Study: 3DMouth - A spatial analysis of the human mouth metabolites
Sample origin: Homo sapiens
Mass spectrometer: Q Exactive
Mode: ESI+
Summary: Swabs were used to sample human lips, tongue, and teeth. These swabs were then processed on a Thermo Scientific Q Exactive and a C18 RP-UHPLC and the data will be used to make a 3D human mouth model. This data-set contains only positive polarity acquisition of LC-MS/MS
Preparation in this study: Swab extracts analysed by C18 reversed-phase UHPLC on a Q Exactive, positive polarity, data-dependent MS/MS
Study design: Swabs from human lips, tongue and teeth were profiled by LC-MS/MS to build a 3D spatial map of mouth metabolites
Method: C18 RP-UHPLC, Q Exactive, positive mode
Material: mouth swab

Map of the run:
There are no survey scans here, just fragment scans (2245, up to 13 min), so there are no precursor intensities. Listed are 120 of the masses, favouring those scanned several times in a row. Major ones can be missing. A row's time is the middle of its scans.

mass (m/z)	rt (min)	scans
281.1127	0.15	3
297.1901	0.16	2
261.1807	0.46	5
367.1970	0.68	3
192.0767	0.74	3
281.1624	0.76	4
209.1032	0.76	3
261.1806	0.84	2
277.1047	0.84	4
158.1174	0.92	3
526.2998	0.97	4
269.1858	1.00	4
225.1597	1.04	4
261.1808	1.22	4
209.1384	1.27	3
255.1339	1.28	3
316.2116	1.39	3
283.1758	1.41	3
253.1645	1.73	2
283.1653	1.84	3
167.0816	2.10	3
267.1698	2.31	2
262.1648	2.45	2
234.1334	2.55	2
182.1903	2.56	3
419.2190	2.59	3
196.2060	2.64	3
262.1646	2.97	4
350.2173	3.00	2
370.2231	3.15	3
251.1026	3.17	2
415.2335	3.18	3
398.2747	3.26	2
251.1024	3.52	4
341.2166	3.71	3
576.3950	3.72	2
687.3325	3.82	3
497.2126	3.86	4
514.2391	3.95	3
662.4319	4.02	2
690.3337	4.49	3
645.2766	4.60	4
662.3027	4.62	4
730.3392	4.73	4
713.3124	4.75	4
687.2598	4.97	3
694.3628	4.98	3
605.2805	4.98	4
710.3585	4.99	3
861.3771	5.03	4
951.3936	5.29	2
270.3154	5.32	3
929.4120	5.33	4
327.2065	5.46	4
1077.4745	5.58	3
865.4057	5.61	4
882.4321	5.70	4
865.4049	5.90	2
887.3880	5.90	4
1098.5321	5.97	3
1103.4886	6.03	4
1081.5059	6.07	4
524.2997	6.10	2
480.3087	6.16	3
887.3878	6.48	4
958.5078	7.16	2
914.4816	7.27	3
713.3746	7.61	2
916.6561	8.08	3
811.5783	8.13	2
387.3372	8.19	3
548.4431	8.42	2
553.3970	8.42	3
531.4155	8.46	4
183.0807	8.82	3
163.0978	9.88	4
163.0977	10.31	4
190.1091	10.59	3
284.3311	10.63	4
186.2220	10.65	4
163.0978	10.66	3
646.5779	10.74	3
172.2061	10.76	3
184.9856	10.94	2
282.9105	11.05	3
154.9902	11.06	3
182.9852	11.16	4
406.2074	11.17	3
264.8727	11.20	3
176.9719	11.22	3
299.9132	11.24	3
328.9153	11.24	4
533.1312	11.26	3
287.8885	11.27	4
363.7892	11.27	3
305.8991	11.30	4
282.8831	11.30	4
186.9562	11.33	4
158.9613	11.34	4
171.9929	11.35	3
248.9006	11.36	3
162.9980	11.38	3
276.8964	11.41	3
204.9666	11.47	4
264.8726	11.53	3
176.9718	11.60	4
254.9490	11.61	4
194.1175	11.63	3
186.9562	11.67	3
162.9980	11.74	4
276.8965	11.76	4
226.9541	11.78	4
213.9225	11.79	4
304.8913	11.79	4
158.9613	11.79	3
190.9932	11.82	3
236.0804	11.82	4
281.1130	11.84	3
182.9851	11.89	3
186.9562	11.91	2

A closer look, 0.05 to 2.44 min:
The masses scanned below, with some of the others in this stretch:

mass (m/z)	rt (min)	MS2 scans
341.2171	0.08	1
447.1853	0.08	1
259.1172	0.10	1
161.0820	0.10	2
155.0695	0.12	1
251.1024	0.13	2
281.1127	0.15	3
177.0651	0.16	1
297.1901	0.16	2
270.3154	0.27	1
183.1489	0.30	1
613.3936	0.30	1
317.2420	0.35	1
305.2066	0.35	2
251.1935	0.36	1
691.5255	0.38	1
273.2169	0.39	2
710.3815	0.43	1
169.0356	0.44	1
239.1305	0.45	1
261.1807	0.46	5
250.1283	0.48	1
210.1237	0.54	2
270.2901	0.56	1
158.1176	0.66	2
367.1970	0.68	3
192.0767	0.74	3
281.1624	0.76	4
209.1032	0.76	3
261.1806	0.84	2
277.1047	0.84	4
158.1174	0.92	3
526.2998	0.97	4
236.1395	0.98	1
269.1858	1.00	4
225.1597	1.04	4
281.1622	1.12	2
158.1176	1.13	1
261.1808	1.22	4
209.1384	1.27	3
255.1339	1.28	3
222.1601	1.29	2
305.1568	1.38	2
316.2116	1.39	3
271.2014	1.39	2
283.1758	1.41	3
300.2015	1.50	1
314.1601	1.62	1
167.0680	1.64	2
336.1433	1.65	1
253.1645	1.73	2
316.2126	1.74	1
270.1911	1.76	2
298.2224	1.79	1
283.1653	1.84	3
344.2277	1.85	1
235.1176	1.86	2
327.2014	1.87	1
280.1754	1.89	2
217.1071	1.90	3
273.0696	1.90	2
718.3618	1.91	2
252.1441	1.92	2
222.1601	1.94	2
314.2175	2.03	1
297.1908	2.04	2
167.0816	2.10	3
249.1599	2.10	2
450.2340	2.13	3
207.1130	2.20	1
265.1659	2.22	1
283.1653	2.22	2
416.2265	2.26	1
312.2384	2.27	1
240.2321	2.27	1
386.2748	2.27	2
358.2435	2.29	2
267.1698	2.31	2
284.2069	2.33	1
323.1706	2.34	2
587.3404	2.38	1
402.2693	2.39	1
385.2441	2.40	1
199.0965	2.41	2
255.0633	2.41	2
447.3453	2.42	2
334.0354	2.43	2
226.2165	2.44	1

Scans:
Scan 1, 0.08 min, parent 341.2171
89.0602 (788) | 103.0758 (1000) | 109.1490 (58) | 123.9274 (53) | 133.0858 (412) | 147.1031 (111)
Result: Tentatively COCCOCCOCCOCCOCCOCCOCCO or a related isomer (C15H32O8, [M+H]+). Likely class: Organooxygen compounds.
Annotated peaks: 133.0858: C6H13O3+; 103.0758: C5H11O2+; 89.0602: C4H9O2+
Candidates for C15H32O8 [M+H]+, with the chance of each: COCCOCCOCCOCCOCCOCCOCCO: 0.40; none of these: 0.60

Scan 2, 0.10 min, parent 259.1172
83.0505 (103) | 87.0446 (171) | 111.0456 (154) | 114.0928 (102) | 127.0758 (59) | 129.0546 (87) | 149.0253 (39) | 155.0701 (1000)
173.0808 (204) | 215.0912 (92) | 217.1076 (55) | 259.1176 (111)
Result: By mass alone: 127.0758 C7H11O2+, 87.0446 C4H7O2+.

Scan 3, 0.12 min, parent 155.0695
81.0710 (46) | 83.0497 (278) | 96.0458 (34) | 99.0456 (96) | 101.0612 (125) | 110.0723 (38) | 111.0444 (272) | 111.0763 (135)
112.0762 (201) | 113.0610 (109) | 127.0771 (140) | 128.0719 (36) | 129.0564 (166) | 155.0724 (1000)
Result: By mass alone: 111.0444 C6H7O2+, 83.0497 C5H7O+.

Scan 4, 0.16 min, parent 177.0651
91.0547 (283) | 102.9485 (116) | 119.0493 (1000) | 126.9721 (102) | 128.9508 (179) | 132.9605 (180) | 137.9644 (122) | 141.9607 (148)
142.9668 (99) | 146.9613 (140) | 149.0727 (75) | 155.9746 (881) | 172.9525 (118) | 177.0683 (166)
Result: Ion C9H9N2O2+, likely [M+H]+ of C9H8N2O2; structure open. Some main peaks are unassigned, so the spectrum may be mixed.

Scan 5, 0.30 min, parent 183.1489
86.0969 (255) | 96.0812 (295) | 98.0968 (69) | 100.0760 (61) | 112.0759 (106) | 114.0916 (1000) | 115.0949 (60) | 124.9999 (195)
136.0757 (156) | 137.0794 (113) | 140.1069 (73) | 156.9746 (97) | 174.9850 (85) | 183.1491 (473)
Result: Ion C10H19N2O+, likely [M+H]+ of C10H18N2O; structure open. This scan alone may not settle the call.
Annotated peaks: 183.1491: C10H19N2O+ (precursor); 140.1069: C8H14NO+; 114.0916: C6H12NO+; 112.0759: C6H10NO+; 100.0760: C5H10NO+; 98.0968: C6H12N+; 96.0812: C6H10N+; 86.0969: C5H12N+

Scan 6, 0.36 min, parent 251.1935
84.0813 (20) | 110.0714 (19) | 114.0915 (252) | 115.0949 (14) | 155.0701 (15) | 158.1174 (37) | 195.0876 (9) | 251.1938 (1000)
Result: Unknown.

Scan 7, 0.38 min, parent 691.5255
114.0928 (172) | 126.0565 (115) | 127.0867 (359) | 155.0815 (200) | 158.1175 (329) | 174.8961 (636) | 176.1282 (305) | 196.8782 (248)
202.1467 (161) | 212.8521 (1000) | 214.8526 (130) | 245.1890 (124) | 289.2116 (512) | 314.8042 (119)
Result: Likely inorganic or metal-containing ion. This scan alone may not settle the call.

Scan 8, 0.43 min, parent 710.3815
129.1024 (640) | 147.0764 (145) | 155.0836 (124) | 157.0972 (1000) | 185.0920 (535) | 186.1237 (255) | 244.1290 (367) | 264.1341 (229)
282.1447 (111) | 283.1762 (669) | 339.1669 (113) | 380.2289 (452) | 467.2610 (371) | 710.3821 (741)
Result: Ion C31H52N9O10+, likely [M+H]+ of C31H51N9O10; structure open.
Annotated peaks: 710.3821: C31H52N9O10+ (precursor); 282.1447: C13H20N3O4+; 264.1341: C13H18N3O3+; 244.1290: C10H18N3O4+; 186.1237: C8H16N3O2+; 185.0920: C8H13N2O3+; 157.0972: C7H13N2O2+; 147.0764: C5H11N2O3+; 129.1024: C6H13N2O+
Candidates for C31H51N9O10 [M+H]+, with the chance of each: NCCCCC(NC(=O)CNC(=O)C1CCCN1C(=O)C1CCCN1C(=O)C(N)CO)C(=O)N1CCCC1C(=O)NC(CCC(N)=O)C(=O)O (in silico): 0.19; none of these: 0.81

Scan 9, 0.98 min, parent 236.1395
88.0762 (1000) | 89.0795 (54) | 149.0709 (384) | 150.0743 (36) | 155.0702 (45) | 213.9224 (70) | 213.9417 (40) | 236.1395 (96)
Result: Ion C12H18N3O2+, likely [M+H]+ of C12H17N3O2; structure open.
Annotated peaks: 236.1395: C12H18N3O2+ (precursor); 149.0709: C8H9N2O+; 88.0762: C4H10NO+
Candidates for C12H17N3O2 [M+H]+, with the chance of each: N-(3-amino-4-methylphenyl)morpholine-4-carboxamide, Cc1ccc(NC(=O)N2CCOCC2)cc1N: 0.23; N-(5-amino-2-methylphenyl)morpholine-4-carboxamide, Cc1ccc(N)cc1NC(=O)N1CCOCC1: 0.05; none of these: 0.72

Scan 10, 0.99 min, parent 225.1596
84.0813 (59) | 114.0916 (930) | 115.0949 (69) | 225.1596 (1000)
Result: Ion C12H21N2O2+, likely [M+H]+ of C12H20N2O2; structure open.
Annotated peaks: 225.1596: C12H21N2O2+ (precursor); 114.0916: C6H12NO+; 84.0813: C5H10N+

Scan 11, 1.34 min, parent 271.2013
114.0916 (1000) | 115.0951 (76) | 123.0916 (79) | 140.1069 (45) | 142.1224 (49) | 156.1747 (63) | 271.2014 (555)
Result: Tentative composition C14H27N2O3+. This ion alone may not settle the call.
Annotated peaks: 271.2014: C14H27N2O3+ (precursor); 156.1747: C10H22N+; 142.1224: C8H16NO+; 140.1069: C8H14NO+; 123.0916: C7H11N2+; 114.0916: C6H12NO+

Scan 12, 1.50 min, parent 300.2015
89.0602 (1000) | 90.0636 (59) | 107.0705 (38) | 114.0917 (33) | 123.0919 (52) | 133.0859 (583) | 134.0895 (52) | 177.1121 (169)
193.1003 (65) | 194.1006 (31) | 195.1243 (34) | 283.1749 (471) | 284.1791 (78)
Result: [M+NH4]+ of C12H26O7: Hexaethylene glycol, OCCOCCOCCOCCOCCOCCO. Likely class: Organooxygen compounds.
Annotated peaks: 283.1749: C12H27O7+; 133.0859: C6H13O3+; 89.0602: C4H9O2+
Candidates for C12H26O7 [M+NH4]+, with the chance of each: Hexaethylene glycol, OCCOCCOCCOCCOCCOCCO: 0.93; none of these: 0.07

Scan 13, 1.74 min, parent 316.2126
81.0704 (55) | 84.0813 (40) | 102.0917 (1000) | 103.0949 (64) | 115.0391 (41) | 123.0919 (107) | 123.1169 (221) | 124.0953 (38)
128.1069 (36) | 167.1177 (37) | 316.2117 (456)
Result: Ion C16H30NO5+, likely [M+H]+ of C16H29NO5; structure open. Likely class: Fatty Acyls.
Annotated peaks: 316.2117: C16H30NO5+ (precursor); 123.1169: C9H15+; 115.0391: C5H7O3+; 102.0917: C5H12NO+; 84.0813: C5H10N+; 81.0704: C6H9+
Candidates for C16H29NO5 [M+H]+, with the chance of each: COC(=O)CCC(=O)OCCN1C(C)(C)CC(O)CC1(C)C: 0.11; CC1(C)CC(OC(=O)CCCC(=O)O)CC(C)(C)N1CCO (in silico): 0.03; COC(=O)CCC(=O)OC1CC(C)(C)N(CCO)C(C)(C)C1 (in silico): 0.03; none of these: 0.83

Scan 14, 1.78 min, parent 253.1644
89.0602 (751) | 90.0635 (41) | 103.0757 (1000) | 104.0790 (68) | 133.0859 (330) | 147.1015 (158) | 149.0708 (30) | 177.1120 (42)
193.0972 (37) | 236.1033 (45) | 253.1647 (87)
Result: Ion formula C11H25O6+; adduct and structure open. Likely class: Organooxygen compounds.
Annotated peaks: 253.1647: C11H25O6+ (precursor); 177.1120: C8H17O4+; 147.1015: C7H15O3+; 133.0859: C6H13O3+; 103.0757: C5H11O2+; 89.0602: C4H9O2+

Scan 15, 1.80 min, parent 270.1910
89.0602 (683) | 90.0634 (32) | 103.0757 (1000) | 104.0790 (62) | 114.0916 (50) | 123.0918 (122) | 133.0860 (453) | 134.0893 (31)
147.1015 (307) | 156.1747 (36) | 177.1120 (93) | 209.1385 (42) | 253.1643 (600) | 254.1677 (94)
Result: [M+NH4]+ of C11H24O6: 2,5,8,11,14-Pentaoxahexadecan-16-ol, COCCOCCOCCOCCOCCO. Likely class: Organooxygen compounds.
Annotated peaks: 253.1643: C11H25O6+; 209.1385: C9H21O5+; 177.1120: C8H17O4+; 147.1015: C7H15O3+; 133.0860: C6H13O3+; 103.0757: C5H11O2+; 89.0602: C4H9O2+
Candidates for C11H24O6 [M+NH4]+, with the chance of each: 2,5,8,11,14-Pentaoxahexadecan-16-ol, COCCOCCOCCOCCOCCO: 0.94; none of these: 0.06

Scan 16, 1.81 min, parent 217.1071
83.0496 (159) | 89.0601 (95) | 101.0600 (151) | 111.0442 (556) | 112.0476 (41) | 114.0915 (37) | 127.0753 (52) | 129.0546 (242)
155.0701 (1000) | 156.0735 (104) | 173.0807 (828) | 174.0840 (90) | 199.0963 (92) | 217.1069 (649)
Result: Ion formula C10H17O5+; adduct and structure open.
Annotated peaks: 217.1069: C10H17O5+ (precursor); 199.0963: C10H15O4+; 129.0546: C6H9O3+; 127.0753: C7H11O2+; 111.0442: C6H7O2+; 101.0600: C5H9O2+; 89.0601: C4H9O2+; 83.0496: C5H7O+

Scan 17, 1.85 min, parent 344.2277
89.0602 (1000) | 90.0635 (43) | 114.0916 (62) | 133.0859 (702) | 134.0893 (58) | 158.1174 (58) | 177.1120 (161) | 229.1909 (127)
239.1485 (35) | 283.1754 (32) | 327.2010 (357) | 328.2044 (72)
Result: [M+NH4]+ of C14H30O8: heptaethylene glycol, OCCOCCOCCOCCOCCOCCOCCO. Likely class: Organooxygen compounds.
Annotated peaks: 327.2010: C14H31O8+; 177.1120: C8H17O4+; 158.1174: C8H16NO2+; 133.0859: C6H13O3+; 89.0602: C4H9O2+
Candidates for C14H30O8 [M+NH4]+, with the chance of each: heptaethylene glycol, OCCOCCOCCOCCOCCOCCOCCO: 0.95; none of these: 0.05

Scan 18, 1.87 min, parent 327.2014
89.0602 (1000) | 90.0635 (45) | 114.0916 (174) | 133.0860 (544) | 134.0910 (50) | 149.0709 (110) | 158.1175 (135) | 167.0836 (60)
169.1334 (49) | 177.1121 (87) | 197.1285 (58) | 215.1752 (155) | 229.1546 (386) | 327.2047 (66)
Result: Elutes with scan 17, and together they fit one molecule, C14H30O8, as [M+NH4]+ there and [M+H]+ here. [M+H]+ of C14H30O8: heptaethylene glycol, OCCOCCOCCOCCOCCOCCOCCO.
Annotated peaks: 327.2047: C14H31O8+ (precursor); 177.1121: C8H17O4+; 133.0860: C6H13O3+; 89.0602: C4H9O2+
Candidates for C14H30O8 [M+H]+, with the chance of each: heptaethylene glycol, OCCOCCOCCOCCOCCOCCOCCO: 1.00; none of these: 0.00

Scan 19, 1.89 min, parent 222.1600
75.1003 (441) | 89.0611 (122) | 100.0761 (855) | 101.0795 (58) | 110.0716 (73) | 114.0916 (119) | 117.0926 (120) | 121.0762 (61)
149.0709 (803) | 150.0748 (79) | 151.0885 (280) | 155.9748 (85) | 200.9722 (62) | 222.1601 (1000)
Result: Ion C12H20N3O+, likely [M+H]+ of C12H19N3O; structure open. Likely class: Benzene and substituted derivatives.
Annotated peaks: 222.1601: C12H20N3O+ (precursor); 149.0709: C8H9N2O+; 121.0762: C7H9N2+; 114.0916: C6H12NO+; 110.0716: C5H8N3+; 100.0761: C5H10NO+
Candidates for C12H19N3O [M+H]+, with the chance of each: 3-(3-amino-4-methylphenyl)-1,1-diethylurea, CCN(CC)C(=O)Nc1ccc(C)c(N)c1: 0.12; 3-(3-amino-2-methylphenyl)-1,1-diethylurea, CCN(CC)C(=O)Nc1cccc(N)c1C: 0.11; 3-(5-amino-2-methylphenyl)-1,1-diethylurea, CCN(CC)C(=O)Nc1cc(N)ccc1C: 0.08; none of these: 0.69

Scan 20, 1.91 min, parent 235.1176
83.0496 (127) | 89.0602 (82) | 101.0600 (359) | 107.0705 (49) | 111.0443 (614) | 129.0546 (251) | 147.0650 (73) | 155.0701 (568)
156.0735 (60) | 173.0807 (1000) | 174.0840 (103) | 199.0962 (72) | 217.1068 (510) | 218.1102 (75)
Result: Ion C10H19O6+, likely [M+H]+ of C10H18O6; structure open. Likely class: Hydroxy acids and derivatives.
Annotated peaks: 217.1068: C10H17O5+; 199.0962: C10H15O4+; 147.0650: C6H11O4+; 129.0546: C6H9O3+; 111.0443: C6H7O2+; 107.0705: C4H11O3+; 101.0600: C5H9O2+; 89.0602: C4H9O2+; 83.0496: C5H7O+
Candidates for C10H18O6 [M+H]+, with the chance of each: 6-[2-(2-hydroxyethoxy)ethoxy]-6-oxohexanoic acid, O=C(O)CCCCC(=O)OCCOCCO: 0.52; bis(2-hydroxyethyl) hexanedioate, O=C(CCCCC(=O)OCCO)OCCO: 0.18; none of these: 0.30

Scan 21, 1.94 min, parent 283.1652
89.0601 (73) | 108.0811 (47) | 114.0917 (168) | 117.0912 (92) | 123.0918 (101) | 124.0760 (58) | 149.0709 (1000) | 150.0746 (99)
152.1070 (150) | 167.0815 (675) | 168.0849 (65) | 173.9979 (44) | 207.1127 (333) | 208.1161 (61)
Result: Ion C14H23N2O4+, likely [M+H]+ of C14H22N2O4; structure open. Likely class: Benzene and substituted derivatives.
Annotated peaks: 207.1127: C11H15N2O2+; 167.0815: C8H11N2O2+; 152.1070: C9H14NO+; 149.0709: C8H9N2O+; 124.0760: C7H10NO+; 123.0918: C7H11N2+; 117.0912: C6H13O2+; 114.0917: C6H12NO+; 108.0811: C7H10N+

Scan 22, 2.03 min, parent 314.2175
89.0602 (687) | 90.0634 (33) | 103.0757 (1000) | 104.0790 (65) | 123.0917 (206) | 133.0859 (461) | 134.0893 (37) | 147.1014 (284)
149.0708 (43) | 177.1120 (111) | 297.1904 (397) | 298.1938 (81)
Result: Ion C13H32NO7+, likely [M+NH4]+ of C13H28O7; structure open. Likely class: Organooxygen compounds.
Annotated peaks: 297.1904: C13H29O7+; 147.1014: C7H15O3+; 133.0859: C6H13O3+; 103.0757: C5H11O2+; 89.0602: C4H9O2+
Candidates for C13H28O7 [M+NH4]+, with the chance of each: hexaethylene glycol monomethyl ether, COCCOCCOCCOCCOCCOCCO: 0.50; none of these: 0.50

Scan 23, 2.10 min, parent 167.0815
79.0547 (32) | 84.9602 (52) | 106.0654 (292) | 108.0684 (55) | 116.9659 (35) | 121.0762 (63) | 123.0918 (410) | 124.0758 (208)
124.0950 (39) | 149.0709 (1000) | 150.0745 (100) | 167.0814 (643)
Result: Ion formula C8H11N2O2+; adduct and structure open.
Annotated peaks: 167.0814: C8H11N2O2+ (precursor); 149.0709: C8H9N2O+; 124.0758: C7H10NO+; 123.0918: C7H11N2+; 121.0762: C7H9N2+; 106.0654: C7H8N+

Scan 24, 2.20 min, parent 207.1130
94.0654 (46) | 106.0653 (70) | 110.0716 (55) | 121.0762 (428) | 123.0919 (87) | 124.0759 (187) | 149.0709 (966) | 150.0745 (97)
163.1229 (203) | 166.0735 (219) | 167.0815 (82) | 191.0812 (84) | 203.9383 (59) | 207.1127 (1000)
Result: Ion formula C11H15N2O2+; adduct and structure open. Likely class: Benzene and substituted derivatives.
Annotated peaks: 207.1127: C11H15N2O2+ (precursor); 191.0812: C10H11N2O2+; 167.0815: C8H11N2O2+; 166.0735: C8H10N2O2+•; 163.1229: C10H15N2+; 149.0709: C8H9N2O+; 124.0759: C7H10NO+; 123.0919: C7H11N2+; 121.0762: C7H9N2+; 106.0653: C7H8N+; 94.0654: C6H8N+

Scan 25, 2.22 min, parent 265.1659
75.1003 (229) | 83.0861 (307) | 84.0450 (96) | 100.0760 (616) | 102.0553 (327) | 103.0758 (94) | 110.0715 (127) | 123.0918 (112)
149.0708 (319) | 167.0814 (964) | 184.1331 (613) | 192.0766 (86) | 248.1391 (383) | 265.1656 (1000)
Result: Ion C13H21N4O2+, likely [M+H]+ of C13H20N4O2; structure open. Likely class: Benzene and substituted derivatives.
Annotated peaks: 265.1656: C13H21N4O2+ (precursor); 248.1391: C13H18N3O2+; 192.0766: C9H10N3O2+; 184.1331: C10H18NO2+; 167.0814: C8H11N2O2+; 149.0708: C8H9N2O+; 123.0918: C7H11N2+; 110.0715: C5H8N3+; 103.0758: C5H11O2+; 102.0553: C4H8NO2+; 100.0760: C5H10NO+; 84.0450: C4H6NO+; 83.0861: C6H11+

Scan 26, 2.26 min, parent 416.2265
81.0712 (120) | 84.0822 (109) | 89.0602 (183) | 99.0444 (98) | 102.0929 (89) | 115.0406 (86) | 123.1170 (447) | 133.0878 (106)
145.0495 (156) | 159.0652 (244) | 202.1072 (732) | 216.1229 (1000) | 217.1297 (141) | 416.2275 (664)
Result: Ion C20H34NO8+, likely [M+H]+ of C20H33NO8; structure open.
Annotated peaks: 416.2275: C20H34NO8+ (precursor); 216.1229: C10H18NO4+; 202.1072: C9H16NO4+; 159.0652: C7H11O4+; 145.0495: C6H9O4+; 123.1170: C9H15+; 99.0444: C5H7O2+; 89.0602: C4H9O2+

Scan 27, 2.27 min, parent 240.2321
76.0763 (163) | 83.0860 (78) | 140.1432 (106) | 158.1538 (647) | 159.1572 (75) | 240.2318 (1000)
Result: Ion formula C15H30NO+; adduct and structure open. Likely class: Organonitrogen compounds.
Annotated peaks: 240.2318: C15H30NO+ (precursor); 158.1538: C9H20NO+; 140.1432: C9H18N+; 83.0860: C6H11+; 76.0763: C3H10NO+

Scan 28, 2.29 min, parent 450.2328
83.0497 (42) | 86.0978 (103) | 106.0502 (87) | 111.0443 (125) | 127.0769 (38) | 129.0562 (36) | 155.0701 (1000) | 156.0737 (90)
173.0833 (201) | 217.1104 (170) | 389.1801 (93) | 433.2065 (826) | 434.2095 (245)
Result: Ion formula C20H36NO10+; adduct and structure open. Likely class: Carboxylic acids and derivatives.
Annotated peaks: 433.2065: C20H33O10+; 389.1801: C18H29O9+; 217.1104: C13H15NO2+•; 111.0443: C6H7O2+; 83.0497: C5H7O+

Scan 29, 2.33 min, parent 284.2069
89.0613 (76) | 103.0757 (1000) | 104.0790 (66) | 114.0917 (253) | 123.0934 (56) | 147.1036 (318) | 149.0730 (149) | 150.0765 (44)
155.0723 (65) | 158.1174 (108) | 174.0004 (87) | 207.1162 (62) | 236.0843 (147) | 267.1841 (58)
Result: Ion formula C12H30NO6+; adduct and structure open. This ion alone may not settle the call.
Annotated peaks: 103.0757: C5H11O2+

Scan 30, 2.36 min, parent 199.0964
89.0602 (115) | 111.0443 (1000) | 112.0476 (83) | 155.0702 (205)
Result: Ion formula C10H15O4+; adduct and structure open.
Annotated peaks: 111.0443: C6H7O2+; 89.0602: C4H9O2+

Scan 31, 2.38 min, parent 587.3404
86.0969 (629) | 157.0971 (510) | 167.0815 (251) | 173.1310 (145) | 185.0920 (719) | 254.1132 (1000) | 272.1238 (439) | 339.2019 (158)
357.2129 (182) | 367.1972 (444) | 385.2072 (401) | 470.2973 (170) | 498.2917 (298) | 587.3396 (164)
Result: Ion C26H47N6O9+, likely [M+H]+ of C26H46N6O9; structure open. Likely class: Polypeptides.
Annotated peaks: 587.3396: C26H47N6O9+ (precursor); 498.2917: C23H40N5O7+; 470.2973: C22H40N5O6+; 339.2019: C15H31O8+; 185.0920: C8H13N2O3+; 167.0815: C8H11N2O2+; 157.0971: C7H13N2O2+; 86.0969: C5H12N+

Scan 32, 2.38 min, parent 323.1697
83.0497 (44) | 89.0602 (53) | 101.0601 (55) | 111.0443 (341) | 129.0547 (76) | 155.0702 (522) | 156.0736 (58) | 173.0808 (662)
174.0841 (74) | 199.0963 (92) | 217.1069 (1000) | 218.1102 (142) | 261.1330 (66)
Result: Ion formula C14H27O8+; adduct and structure open. Likely class: Fatty Acyls.
Annotated peaks: 261.1330: C12H21O6+; 217.1069: C10H17O5+; 129.0547: C6H9O3+; 111.0443: C6H7O2+; 101.0601: C5H9O2+; 89.0602: C4H9O2+; 83.0497: C5H7O+

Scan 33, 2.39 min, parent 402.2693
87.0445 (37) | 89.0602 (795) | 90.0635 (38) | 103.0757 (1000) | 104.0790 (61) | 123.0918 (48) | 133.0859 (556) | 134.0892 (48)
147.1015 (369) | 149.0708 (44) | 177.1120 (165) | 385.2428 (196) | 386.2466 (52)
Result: Likely COCCOCCOCCOCCOCCOCCOCCOCCO (C17H36O9, [M+NH4]+). Likely class: Organooxygen compounds.
Annotated peaks: 385.2428: C17H37O9+; 177.1120: C8H17O4+; 147.1015: C7H15O3+; 133.0859: C6H13O3+; 103.0757: C5H11O2+; 89.0602: C4H9O2+
Candidates for C17H36O9 [M+NH4]+, with the chance of each: COCCOCCOCCOCCOCCOCCOCCOCCO: 0.77; none of these: 0.23

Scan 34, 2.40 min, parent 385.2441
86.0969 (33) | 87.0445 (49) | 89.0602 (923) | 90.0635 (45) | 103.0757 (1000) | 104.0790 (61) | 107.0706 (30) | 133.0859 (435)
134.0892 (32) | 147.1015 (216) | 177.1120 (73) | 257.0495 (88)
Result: Appears at about the same time as scan 33, and together they fit one molecule, C17H36O9, as [M+NH4]+ there and [M+H]+ here. That would make the ion C17H37O9+.
Annotated peaks: 177.1120: C8H17O4+; 147.1015: C7H15O3+; 133.0859: C6H13O3+; 103.0757: C5H11O2+; 89.0602: C4H9O2+; 87.0445: C4H7O2+

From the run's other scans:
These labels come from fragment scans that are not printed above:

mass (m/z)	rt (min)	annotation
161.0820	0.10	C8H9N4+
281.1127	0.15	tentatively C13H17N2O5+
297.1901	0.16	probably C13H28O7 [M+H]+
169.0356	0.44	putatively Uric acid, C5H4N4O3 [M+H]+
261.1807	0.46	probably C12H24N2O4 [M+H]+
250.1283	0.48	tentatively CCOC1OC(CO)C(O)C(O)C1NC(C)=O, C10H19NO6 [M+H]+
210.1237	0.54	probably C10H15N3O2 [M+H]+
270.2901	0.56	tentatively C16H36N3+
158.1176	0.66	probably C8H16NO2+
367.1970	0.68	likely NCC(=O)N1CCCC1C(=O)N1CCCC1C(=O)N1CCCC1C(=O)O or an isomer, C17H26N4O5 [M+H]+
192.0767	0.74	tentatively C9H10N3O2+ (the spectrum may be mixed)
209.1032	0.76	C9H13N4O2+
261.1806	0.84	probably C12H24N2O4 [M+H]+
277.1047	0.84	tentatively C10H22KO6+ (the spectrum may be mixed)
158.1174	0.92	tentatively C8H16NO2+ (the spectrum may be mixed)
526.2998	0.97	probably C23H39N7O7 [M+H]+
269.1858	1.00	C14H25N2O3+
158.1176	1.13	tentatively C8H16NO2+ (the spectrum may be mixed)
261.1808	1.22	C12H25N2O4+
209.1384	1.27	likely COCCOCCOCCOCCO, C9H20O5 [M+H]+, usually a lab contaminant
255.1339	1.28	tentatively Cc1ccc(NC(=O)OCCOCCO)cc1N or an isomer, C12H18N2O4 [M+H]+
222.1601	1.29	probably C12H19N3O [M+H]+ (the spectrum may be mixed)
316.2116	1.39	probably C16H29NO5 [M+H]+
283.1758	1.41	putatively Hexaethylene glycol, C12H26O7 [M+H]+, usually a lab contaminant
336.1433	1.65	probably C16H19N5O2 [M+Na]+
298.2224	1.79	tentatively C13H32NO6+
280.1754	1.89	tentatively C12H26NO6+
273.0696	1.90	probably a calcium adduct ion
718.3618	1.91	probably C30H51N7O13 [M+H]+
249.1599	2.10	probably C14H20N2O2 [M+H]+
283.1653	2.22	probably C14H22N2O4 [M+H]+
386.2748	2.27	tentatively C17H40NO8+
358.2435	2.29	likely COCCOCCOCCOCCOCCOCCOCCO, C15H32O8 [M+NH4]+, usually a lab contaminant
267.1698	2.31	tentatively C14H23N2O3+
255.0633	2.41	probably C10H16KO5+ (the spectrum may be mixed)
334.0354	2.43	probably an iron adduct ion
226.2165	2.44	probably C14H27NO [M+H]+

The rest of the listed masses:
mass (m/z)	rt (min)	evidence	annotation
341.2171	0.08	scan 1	tentatively COCCOCCOCCOCCOCCOCCOCCO or an isomer, C15H32O8 [M+H]+, usually a lab contaminant
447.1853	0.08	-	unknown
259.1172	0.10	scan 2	unknown
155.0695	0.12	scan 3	unknown
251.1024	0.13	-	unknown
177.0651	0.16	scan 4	probably C9H8N2O2 [M+H]+ (the spectrum may be mixed)
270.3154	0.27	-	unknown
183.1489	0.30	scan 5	probably C10H18N2O [M+H]+
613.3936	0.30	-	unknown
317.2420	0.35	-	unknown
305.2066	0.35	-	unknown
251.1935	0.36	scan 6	unknown
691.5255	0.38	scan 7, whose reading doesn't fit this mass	unknown
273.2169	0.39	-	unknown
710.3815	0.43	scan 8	probably C31H51N9O10 [M+H]+
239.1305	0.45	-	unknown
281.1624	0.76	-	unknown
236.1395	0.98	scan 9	probably C12H17N3O2 [M+H]+
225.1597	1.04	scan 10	probably C12H20N2O2 [M+H]+
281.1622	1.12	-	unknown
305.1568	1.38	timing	probably [M+Na]+ of the molecule that gives 283.1758 (putatively Hexaethylene glycol), usually a lab contaminant
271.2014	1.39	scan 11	tentatively C14H27N2O3+
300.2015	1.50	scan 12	Hexaethylene glycol, C12H26O7 [M+NH4]+, usually a lab contaminant
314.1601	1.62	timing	probably [M+H]+ of the molecule that gives 336.1433 (C16H19N5O2)
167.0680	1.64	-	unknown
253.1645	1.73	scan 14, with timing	probably [M+H]+ of the molecule that gives 270.1911 (2,5,8,11,14-Pentaoxahexadecan-16-ol), usually a lab contaminant
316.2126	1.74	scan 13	probably C16H29NO5 [M+H]+
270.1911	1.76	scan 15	2,5,8,11,14-Pentaoxahexadecan-16-ol, C11H24O6 [M+NH4]+, usually a lab contaminant
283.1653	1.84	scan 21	probably C14H22N2O4 [M+H]+
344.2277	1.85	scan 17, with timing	probably [M+NH4]+ of the molecule that gives 327.2014 (heptaethylene glycol), usually a lab contaminant
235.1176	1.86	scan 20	probably C10H18O6 [M+H]+
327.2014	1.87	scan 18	heptaethylene glycol, C14H30O8 [M+H]+, usually a lab contaminant
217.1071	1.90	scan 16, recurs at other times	C10H17O5+ (perhaps background, or a peak's tail)
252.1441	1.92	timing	probably [M+NH4]+ of the molecule that gives 235.1176 (C10H18O6)
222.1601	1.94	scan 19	probably C12H19N3O [M+H]+
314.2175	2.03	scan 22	probably C13H28O7 [M+NH4]+, in a PEG-type series, so probably a contaminant
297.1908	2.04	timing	probably [M+H]+ of the molecule that gives 314.2175 (C13H28O7), in a PEG-type series, so probably a contaminant
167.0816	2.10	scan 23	C8H11N2O2+
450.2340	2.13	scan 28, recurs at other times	C20H36NO10+ (perhaps background, or a peak's tail)
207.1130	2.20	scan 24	C11H15N2O2+
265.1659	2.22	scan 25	probably C13H20N4O2 [M+H]+
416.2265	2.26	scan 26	probably C20H33NO8 [M+H]+
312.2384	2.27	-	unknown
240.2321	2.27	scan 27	C15H30NO+
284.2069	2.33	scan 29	probably C12H30NO6+
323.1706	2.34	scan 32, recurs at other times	C14H27O8+ (perhaps background, or a peak's tail)
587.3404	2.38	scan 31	probably C26H46N6O9 [M+H]+
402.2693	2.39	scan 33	likely COCCOCCOCCOCCOCCOCCOCCOCCO, C17H36O9 [M+NH4]+, usually a lab contaminant
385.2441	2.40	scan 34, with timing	probably [M+H]+ of the molecule that gives 402.2693 (likely COCCOCCOCCOCCOCCOCCOCCOCCO), usually a lab contaminant
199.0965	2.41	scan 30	C10H15O4+
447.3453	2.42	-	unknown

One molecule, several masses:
- At 1.41 min, 2 masses probably come from one molecule, putatively Hexaethylene glycol (C12H26O7), usually a lab contaminant: 283.1758 [M+H]+ and 305.1568 [M+Na]+.
- At 1.65 min, 2 masses probably come from one molecule, C16H19N5O2: 336.1433 [M+Na]+ and 314.1601 [M+H]+.
- At 1.76 min, 2 masses probably come from one molecule, 2,5,8,11,14-Pentaoxahexadecan-16-ol (C11H24O6), usually a lab contaminant: 270.1911 [M+NH4]+ and 253.1645 [M+H]+.
- At 1.86 min, 2 masses probably come from one molecule, C10H18O6: 235.1176 [M+H]+ and 252.1441 [M+NH4]+.
- At 1.87 min, 2 masses probably come from one molecule, heptaethylene glycol (C14H30O8), usually a lab contaminant: 327.2014 [M+H]+ and 344.2277 [M+NH4]+.
- At 2.03 min, 2 masses probably come from one molecule, C13H28O7, in a PEG-type series, so probably a contaminant: 314.2175 [M+NH4]+ and 297.1908 [M+H]+.
- At 2.39 min, 2 masses probably come from one molecule, likely COCCOCCOCCOCCOCCOCCOCCOCCO (C17H36O9), usually a lab contaminant: 402.2693 [M+NH4]+ and 385.2441 [M+H]+.